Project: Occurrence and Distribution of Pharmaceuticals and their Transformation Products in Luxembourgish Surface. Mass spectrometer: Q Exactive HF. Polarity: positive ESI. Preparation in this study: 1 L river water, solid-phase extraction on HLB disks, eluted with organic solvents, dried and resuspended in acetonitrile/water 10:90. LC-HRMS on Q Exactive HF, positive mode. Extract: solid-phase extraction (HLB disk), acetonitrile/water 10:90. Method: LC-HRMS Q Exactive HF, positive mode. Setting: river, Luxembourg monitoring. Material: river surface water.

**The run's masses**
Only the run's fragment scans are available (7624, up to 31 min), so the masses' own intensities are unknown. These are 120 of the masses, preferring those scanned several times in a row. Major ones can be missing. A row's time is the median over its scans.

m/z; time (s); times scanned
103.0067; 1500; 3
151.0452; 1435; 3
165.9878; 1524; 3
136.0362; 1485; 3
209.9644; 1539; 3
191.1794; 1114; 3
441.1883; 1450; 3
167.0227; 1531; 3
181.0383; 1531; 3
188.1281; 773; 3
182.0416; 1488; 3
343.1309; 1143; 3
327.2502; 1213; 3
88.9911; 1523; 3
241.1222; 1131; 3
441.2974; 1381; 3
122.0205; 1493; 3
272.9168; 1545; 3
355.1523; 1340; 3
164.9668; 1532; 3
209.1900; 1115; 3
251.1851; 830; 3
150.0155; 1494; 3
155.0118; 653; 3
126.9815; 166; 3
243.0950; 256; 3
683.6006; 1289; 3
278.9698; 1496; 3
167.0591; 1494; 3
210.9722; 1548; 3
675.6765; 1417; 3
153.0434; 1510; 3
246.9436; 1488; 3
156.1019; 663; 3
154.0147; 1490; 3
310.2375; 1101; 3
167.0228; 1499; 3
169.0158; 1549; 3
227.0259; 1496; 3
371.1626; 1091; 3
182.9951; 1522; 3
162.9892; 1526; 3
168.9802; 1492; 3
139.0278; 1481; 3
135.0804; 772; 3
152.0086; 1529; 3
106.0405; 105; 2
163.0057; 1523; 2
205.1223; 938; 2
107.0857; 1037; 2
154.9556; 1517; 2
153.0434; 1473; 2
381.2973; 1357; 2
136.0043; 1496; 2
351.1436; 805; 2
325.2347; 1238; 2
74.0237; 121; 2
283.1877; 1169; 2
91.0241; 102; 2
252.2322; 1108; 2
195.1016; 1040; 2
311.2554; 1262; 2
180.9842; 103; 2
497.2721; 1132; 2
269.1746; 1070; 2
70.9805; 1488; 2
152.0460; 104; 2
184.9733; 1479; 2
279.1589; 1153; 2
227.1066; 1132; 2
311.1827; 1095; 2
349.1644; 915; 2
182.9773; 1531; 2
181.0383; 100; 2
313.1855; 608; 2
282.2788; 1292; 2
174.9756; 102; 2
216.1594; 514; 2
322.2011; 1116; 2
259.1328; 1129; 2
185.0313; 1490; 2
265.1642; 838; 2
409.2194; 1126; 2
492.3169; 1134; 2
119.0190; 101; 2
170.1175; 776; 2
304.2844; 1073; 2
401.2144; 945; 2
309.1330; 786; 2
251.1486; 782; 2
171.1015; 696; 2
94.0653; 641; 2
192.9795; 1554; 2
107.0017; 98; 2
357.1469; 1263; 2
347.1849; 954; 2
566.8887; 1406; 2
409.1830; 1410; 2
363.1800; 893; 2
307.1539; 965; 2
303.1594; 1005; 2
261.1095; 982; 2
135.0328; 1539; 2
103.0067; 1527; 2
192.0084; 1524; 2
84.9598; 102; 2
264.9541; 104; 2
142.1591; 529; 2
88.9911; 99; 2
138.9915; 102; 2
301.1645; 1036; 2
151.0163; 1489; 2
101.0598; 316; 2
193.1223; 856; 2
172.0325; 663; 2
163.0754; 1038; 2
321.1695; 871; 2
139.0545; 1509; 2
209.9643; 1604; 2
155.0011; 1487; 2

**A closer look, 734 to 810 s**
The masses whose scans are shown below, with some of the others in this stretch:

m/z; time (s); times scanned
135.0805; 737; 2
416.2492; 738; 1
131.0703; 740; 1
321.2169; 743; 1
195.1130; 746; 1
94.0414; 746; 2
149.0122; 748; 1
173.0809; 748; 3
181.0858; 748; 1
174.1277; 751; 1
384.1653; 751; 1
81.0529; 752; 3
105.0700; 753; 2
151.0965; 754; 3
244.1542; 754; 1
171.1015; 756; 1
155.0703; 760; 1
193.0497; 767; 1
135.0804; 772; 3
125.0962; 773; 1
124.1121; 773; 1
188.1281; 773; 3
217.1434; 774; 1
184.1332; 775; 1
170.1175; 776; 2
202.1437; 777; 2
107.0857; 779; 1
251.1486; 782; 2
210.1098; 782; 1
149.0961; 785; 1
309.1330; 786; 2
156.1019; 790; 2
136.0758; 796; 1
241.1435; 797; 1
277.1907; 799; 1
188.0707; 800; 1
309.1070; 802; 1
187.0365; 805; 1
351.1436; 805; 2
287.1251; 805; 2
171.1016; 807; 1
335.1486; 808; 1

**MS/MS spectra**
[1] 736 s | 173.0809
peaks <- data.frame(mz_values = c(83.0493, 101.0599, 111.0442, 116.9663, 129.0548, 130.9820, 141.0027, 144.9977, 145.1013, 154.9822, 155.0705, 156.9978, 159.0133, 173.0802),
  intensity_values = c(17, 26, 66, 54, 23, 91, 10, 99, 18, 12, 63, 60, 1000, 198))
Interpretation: Tentative composition C8H13O4+. Possibly formed in the source. Some main peaks are unassigned, so the spectrum may be mixed.

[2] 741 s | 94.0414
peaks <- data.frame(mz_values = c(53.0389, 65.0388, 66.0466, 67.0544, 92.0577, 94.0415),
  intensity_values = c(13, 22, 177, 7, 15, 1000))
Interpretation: Precursor loses CO to 66.0466. Fragments with one fitting formula: 65.0388 C5H5+, 53.0389 C4H5+.

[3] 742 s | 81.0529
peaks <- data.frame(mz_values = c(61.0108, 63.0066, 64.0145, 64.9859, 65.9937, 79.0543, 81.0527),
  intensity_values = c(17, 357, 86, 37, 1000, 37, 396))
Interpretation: Tentative composition C5H6N+. The selected precursor is its M+1 isotope peak.

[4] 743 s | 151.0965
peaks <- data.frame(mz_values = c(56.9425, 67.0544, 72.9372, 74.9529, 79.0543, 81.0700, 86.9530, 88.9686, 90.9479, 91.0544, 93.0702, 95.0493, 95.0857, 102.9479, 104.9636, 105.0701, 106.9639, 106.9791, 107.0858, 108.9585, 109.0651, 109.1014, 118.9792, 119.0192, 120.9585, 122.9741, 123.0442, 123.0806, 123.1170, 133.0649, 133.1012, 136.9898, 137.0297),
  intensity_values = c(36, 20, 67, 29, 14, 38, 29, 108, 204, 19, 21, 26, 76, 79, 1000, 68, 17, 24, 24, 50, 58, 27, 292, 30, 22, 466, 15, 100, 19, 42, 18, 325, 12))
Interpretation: C6H15O4+; most likely C6H14O4 as [M+H]+. No structure assigned. Some main peaks are unassigned, so the spectrum may be mixed.

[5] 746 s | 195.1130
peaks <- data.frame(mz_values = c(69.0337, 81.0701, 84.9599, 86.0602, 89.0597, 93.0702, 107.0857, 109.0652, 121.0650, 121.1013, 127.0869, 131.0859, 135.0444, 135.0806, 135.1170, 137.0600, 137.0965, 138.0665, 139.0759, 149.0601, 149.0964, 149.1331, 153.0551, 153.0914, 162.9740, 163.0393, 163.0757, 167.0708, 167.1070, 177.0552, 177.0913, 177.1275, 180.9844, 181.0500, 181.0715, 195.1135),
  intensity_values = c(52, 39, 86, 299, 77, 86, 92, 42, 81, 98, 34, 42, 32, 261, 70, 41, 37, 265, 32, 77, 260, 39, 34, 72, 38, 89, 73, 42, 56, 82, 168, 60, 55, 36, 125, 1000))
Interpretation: Tentative composition C10H15N2O2+.

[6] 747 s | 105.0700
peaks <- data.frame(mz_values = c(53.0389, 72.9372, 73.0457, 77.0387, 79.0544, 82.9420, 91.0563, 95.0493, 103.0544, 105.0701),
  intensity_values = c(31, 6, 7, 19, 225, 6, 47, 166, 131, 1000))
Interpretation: Composition C8H9+; not identified further.

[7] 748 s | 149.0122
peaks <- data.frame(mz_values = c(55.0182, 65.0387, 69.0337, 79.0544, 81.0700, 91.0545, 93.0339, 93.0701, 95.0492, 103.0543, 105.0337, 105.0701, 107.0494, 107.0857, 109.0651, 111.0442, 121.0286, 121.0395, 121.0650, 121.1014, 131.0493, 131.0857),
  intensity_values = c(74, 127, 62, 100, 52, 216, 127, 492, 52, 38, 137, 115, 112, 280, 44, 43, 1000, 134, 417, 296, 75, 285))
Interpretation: Fragments with one fitting formula: 69.0337 C4H5O+, 55.0182 C3H3O+.

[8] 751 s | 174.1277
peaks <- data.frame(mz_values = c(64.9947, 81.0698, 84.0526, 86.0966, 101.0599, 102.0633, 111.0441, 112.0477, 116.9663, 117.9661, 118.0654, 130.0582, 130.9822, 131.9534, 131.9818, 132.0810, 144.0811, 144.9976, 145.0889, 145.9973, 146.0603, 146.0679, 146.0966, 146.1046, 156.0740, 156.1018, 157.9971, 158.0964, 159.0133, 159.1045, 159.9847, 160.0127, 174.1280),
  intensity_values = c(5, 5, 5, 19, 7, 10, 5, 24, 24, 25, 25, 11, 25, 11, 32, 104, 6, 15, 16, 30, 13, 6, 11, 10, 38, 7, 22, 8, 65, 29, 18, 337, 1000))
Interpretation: Composition C12H16N+; not identified further. This scan alone may not settle the call.

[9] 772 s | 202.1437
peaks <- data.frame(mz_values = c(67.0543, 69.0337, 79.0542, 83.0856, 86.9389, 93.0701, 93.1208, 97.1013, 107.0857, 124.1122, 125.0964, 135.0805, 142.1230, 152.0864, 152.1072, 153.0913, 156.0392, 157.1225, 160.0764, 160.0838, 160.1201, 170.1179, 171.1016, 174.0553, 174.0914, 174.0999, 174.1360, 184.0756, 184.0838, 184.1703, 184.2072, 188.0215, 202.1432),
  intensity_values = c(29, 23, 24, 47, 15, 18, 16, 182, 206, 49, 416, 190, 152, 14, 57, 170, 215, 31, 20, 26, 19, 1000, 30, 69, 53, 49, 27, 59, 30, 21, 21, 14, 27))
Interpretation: C10H20NO3+; most likely C10H19NO3 as [M+H]+. No structure assigned. Confidence 0.97. Likely class: Fatty Acyls.
Chance of each structure for C10H19NO3 [M+H]+:
  0.42 methyl 9-amino-9-oxononanoate, COC(=O)CCCCCCCC(N)=O
  0.03 10-amino-10-oxodecanoic acid, NC(=O)CCCCCCCCC(=O)O
  0.03 8-amino-3,6-dimethyl-8-oxooctanoic acid, CC(CCC(C)CC(=O)O)CC(N)=O
  0.52 not listed
Fragment ions:
  83.0856 C6H11+
  97.1013 C7H13+
  107.0857 C8H11+
  124.1122 C8H14N+ loss of C2H6O3
  125.0964 C8H13O+ loss of C2H7NO2
  135.0805 C9H11O+
  142.1230 C8H16NO+ loss of C2H4O2
  152.1072 C9H14NO+
  153.0913 C9H13O2+
  170.1179 C9H16NO2+ loss of CH4O
  202.1432 C10H20NO3+ precursor

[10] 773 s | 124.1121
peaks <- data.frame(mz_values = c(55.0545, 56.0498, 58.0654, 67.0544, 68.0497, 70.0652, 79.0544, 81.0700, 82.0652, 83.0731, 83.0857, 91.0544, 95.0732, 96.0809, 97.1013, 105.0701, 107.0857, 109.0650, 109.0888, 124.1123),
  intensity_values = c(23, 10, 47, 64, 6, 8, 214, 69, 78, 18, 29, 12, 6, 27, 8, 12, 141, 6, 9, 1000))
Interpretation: Composition C8H14N+; not identified further. Possibly formed in the source. Confidence 0.95.
Fragment ions:
  55.0545 C4H7+ loss of C4H7N
  56.0498 C3H6N+ loss of C5H8
  58.0654 C3H8N+ loss of C5H6
  67.0544 C5H7+ loss of C3H7N
  79.0544 C6H7+ loss of C2H7N
  81.0700 C6H9+ loss of C2H5N
  82.0652 C5H8N+ loss of C3H6
  83.0857 C6H11+ loss of C2H3N
  96.0809 C6H10N+ loss of C2H4
  107.0857 C8H11+ loss of NH3
  124.1123 C8H14N+ precursor

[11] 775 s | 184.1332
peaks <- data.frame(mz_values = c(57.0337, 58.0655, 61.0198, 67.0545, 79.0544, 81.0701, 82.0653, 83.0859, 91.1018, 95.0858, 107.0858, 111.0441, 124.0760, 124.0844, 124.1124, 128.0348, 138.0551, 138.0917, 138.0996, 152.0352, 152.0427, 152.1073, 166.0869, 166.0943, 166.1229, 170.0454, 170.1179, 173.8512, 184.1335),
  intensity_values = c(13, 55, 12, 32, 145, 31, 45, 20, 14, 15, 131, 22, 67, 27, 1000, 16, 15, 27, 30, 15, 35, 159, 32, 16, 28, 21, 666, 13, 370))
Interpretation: Comes out with scan 9, and the two masses fit one molecule, C10H19NO3, as [M+H]+ there and [M+H-H2O]+ here. So this ion is probably C10H18NO2+.
Fragment ions:
  58.0655 C3H8N+
  79.0544 C6H7+
  82.0653 C5H8N+
  107.0858 C8H11+ loss of C2H7NO2
  124.0760 C7H10NO+ loss of C3H8O
  124.1124 C8H14N+ loss of C2H4O2
  152.1073 C9H14NO+ loss of CH4O
  170.1179 C9H16NO2+ loss of CH2
  184.1335 C10H18NO2+ precursor

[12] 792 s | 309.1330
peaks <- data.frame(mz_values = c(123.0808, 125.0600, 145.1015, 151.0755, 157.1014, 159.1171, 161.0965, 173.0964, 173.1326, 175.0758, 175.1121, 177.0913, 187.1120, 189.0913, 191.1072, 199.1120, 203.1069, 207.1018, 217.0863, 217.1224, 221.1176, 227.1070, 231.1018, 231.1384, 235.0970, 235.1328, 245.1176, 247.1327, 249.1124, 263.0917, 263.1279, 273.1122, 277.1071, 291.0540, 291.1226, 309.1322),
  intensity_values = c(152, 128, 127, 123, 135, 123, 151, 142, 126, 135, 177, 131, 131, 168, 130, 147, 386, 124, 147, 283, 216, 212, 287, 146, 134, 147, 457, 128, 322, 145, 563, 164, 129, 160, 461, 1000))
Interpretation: C16H21O6+; most likely C16H20O6 as [M+H]+. No structure assigned. Confidence 0.77.
Fragment ions:
  123.0808 C8H11O+
  125.0600 C7H9O2+
  145.1015 C11H13+
  151.0755 C9H11O2+
  157.1014 C12H13+
  159.1171 C12H15+
  161.0965 C11H13O+
  173.0964 C12H13O+
  173.1326 C13H17+
  175.0758 C11H11O2+
  175.1121 C12H15O+
  177.0913 C11H13O2+
  187.1120 C13H15O+
  189.0913 C12H13O2+
  191.1072 C12H15O2+
  199.1120 C14H15O+
  203.1069 C13H15O2+
  207.1018 C12H15O3+
  217.0863 C13H13O3+ loss of C3H8O3
  217.1224 C14H17O2+ loss of C2H4O4
  221.1176 C13H17O3+ loss of C3H4O3
  227.1070 C15H15O2+
  231.1018 C14H15O3+ loss of C2H6O3
  231.1384 C15H19O2+ loss of CH2O4
  235.0970 C13H15O4+ loss of C3H6O2
  235.1328 C14H19O3+ loss of C2H2O3
  245.1176 C15H17O3+ loss of CH2O2 + H2O
  247.1327 C15H19O3+ loss of CH2O3
  249.1124 C14H17O4+ loss of C2H4O2
  263.0917 C14H15O5+ loss of C2H6O
  263.1279 C15H19O4+ loss of CH2O2
  273.1122 C16H17O4+ loss of 2 H2O
  277.1071 C15H17O5+ loss of CH4O
  291.1226 C16H19O5+ loss of H2O
  309.1322 C16H21O6+ precursor

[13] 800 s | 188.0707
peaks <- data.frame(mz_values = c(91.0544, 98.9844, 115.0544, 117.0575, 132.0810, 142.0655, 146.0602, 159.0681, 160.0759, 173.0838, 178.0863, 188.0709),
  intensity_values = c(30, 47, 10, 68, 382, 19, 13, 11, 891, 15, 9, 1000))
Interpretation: Composition C11H10NO2+; not identified further. Confidence 1.00.
Fragment ions:
  132.0810 C9H10N+ loss of C2O2
  160.0759 C10H10NO+ loss of CO
  188.0709 C11H10NO2+ precursor

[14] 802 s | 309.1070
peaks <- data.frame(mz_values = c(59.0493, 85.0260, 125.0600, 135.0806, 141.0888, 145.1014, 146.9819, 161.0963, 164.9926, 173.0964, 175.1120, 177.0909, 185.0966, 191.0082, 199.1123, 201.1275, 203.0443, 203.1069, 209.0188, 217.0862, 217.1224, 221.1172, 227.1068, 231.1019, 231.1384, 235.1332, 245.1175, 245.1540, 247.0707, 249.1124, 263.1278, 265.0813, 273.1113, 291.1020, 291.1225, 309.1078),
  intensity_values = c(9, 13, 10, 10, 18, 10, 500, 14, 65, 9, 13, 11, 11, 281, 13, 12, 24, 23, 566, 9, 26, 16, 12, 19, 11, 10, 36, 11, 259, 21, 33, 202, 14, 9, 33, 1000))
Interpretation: C10H23NaO7P+; most likely C10H23O7P as [M+Na]+. No structure assigned. Confidence 0.95.
Fragment ions:
  146.9819 C2H5NaO4P+
  164.9926 C2H7NaO5P+
  191.0082 C4H9NaO5P+
  203.0443 C6H13NaO4P+
  209.0188 C4H11NaO6P+
  247.0707 C8H17NaO5P+ loss of C2H6O2
  265.0813 C8H19NaO6P+ loss of C2H4O
  309.1078 C10H23NaO7P+ precursor

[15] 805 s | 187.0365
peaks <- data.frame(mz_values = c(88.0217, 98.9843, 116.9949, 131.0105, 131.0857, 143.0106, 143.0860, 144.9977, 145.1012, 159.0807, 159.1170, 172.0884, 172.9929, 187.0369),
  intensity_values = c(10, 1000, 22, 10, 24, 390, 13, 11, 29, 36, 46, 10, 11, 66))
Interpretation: C4H12O6P+; most likely C4H11O6P as [M+H]+. No structure assigned. Confidence 0.90.
Chance of each structure for C4H11O6P [M+H]+:
  0.17 bis(2-hydroxyethyl) hydrogen phosphate, O=P(O)(OCCO)OCCO
  0.83 not listed
Fragment ions:
  98.9843 H4O4P+ loss of C4H8O2
  143.0106 C2H8O5P+ loss of C2H4O
  187.0369 C4H12O6P+ precursor

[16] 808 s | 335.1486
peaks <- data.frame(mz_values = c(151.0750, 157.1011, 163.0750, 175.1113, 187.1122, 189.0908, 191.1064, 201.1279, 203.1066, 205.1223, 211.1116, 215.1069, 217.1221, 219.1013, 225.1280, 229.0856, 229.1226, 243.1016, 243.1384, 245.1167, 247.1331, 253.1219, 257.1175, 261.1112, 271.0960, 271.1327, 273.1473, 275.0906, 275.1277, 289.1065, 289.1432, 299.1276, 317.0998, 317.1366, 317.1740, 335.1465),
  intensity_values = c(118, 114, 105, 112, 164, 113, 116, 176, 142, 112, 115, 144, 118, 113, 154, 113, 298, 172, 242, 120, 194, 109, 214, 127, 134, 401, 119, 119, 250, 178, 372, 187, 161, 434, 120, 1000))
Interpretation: Precursor loses 2 H2O to 299.1276, CH2O2 to 289.1432, C2H4O2 to 275.1277, CH2O2 + H2O to 271.1327. Fragments with one fitting formula: 157.1011 C12H13+.

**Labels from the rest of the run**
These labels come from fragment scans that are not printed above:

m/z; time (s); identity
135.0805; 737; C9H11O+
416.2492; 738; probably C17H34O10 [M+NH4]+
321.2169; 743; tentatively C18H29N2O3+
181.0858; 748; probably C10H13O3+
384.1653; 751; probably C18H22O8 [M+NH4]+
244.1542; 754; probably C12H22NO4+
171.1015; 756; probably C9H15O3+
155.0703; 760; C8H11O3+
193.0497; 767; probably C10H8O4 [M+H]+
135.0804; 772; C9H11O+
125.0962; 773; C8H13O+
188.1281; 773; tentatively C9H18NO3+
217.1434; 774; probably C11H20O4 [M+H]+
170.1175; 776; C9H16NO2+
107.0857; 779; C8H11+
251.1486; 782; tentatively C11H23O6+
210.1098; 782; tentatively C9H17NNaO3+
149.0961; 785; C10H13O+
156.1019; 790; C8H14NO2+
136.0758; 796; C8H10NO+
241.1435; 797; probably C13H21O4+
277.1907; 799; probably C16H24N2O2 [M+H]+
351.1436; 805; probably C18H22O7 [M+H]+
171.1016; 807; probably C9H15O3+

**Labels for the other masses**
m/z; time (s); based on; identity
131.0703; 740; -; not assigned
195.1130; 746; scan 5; tentatively C10H15N2O2+
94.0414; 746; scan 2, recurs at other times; not assigned (perhaps background, or a peak's tail)
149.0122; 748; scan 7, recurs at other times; not assigned (perhaps background, or a peak's tail)
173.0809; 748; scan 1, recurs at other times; tentatively C8H13O4+ (the spectrum may be mixed) (perhaps background, or a peak's tail)
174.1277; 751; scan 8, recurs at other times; probably C12H16N+ (perhaps background, or a peak's tail)
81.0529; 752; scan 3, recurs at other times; perhaps an isotope peak of C5H6N+ (perhaps background, or a peak's tail)
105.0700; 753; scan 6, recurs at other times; probably C8H9+ (perhaps background, or a peak's tail)
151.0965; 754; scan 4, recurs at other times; probably C6H14O4 [M+H]+ (the spectrum may be mixed) (perhaps background, or a peak's tail)
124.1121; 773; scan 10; C8H14N+
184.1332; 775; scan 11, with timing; probably [M+H-H2O]+ of the molecule that gives 202.1437 (C10H19NO3)
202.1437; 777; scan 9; probably C10H19NO3 [M+H]+
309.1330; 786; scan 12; probably C16H20O6 [M+H]+
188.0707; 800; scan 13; C11H10NO2+
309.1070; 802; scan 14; probably C10H23O7P [M+Na]+
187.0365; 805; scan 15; probably C4H11O6P [M+H]+
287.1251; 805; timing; probably [M+H]+ of the molecule that gives 309.1070 (C10H23O7P)
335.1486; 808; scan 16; not assigned

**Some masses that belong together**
- At 777 s, 2 masses probably come from one molecule, C10H19NO3: 202.1437 [M+H]+ and 184.1332 [M+H-H2O]+.
- At 802 s, 2 masses probably come from one molecule, C10H23O7P: 309.1070 [M+Na]+ and 287.1251 [M+H]+.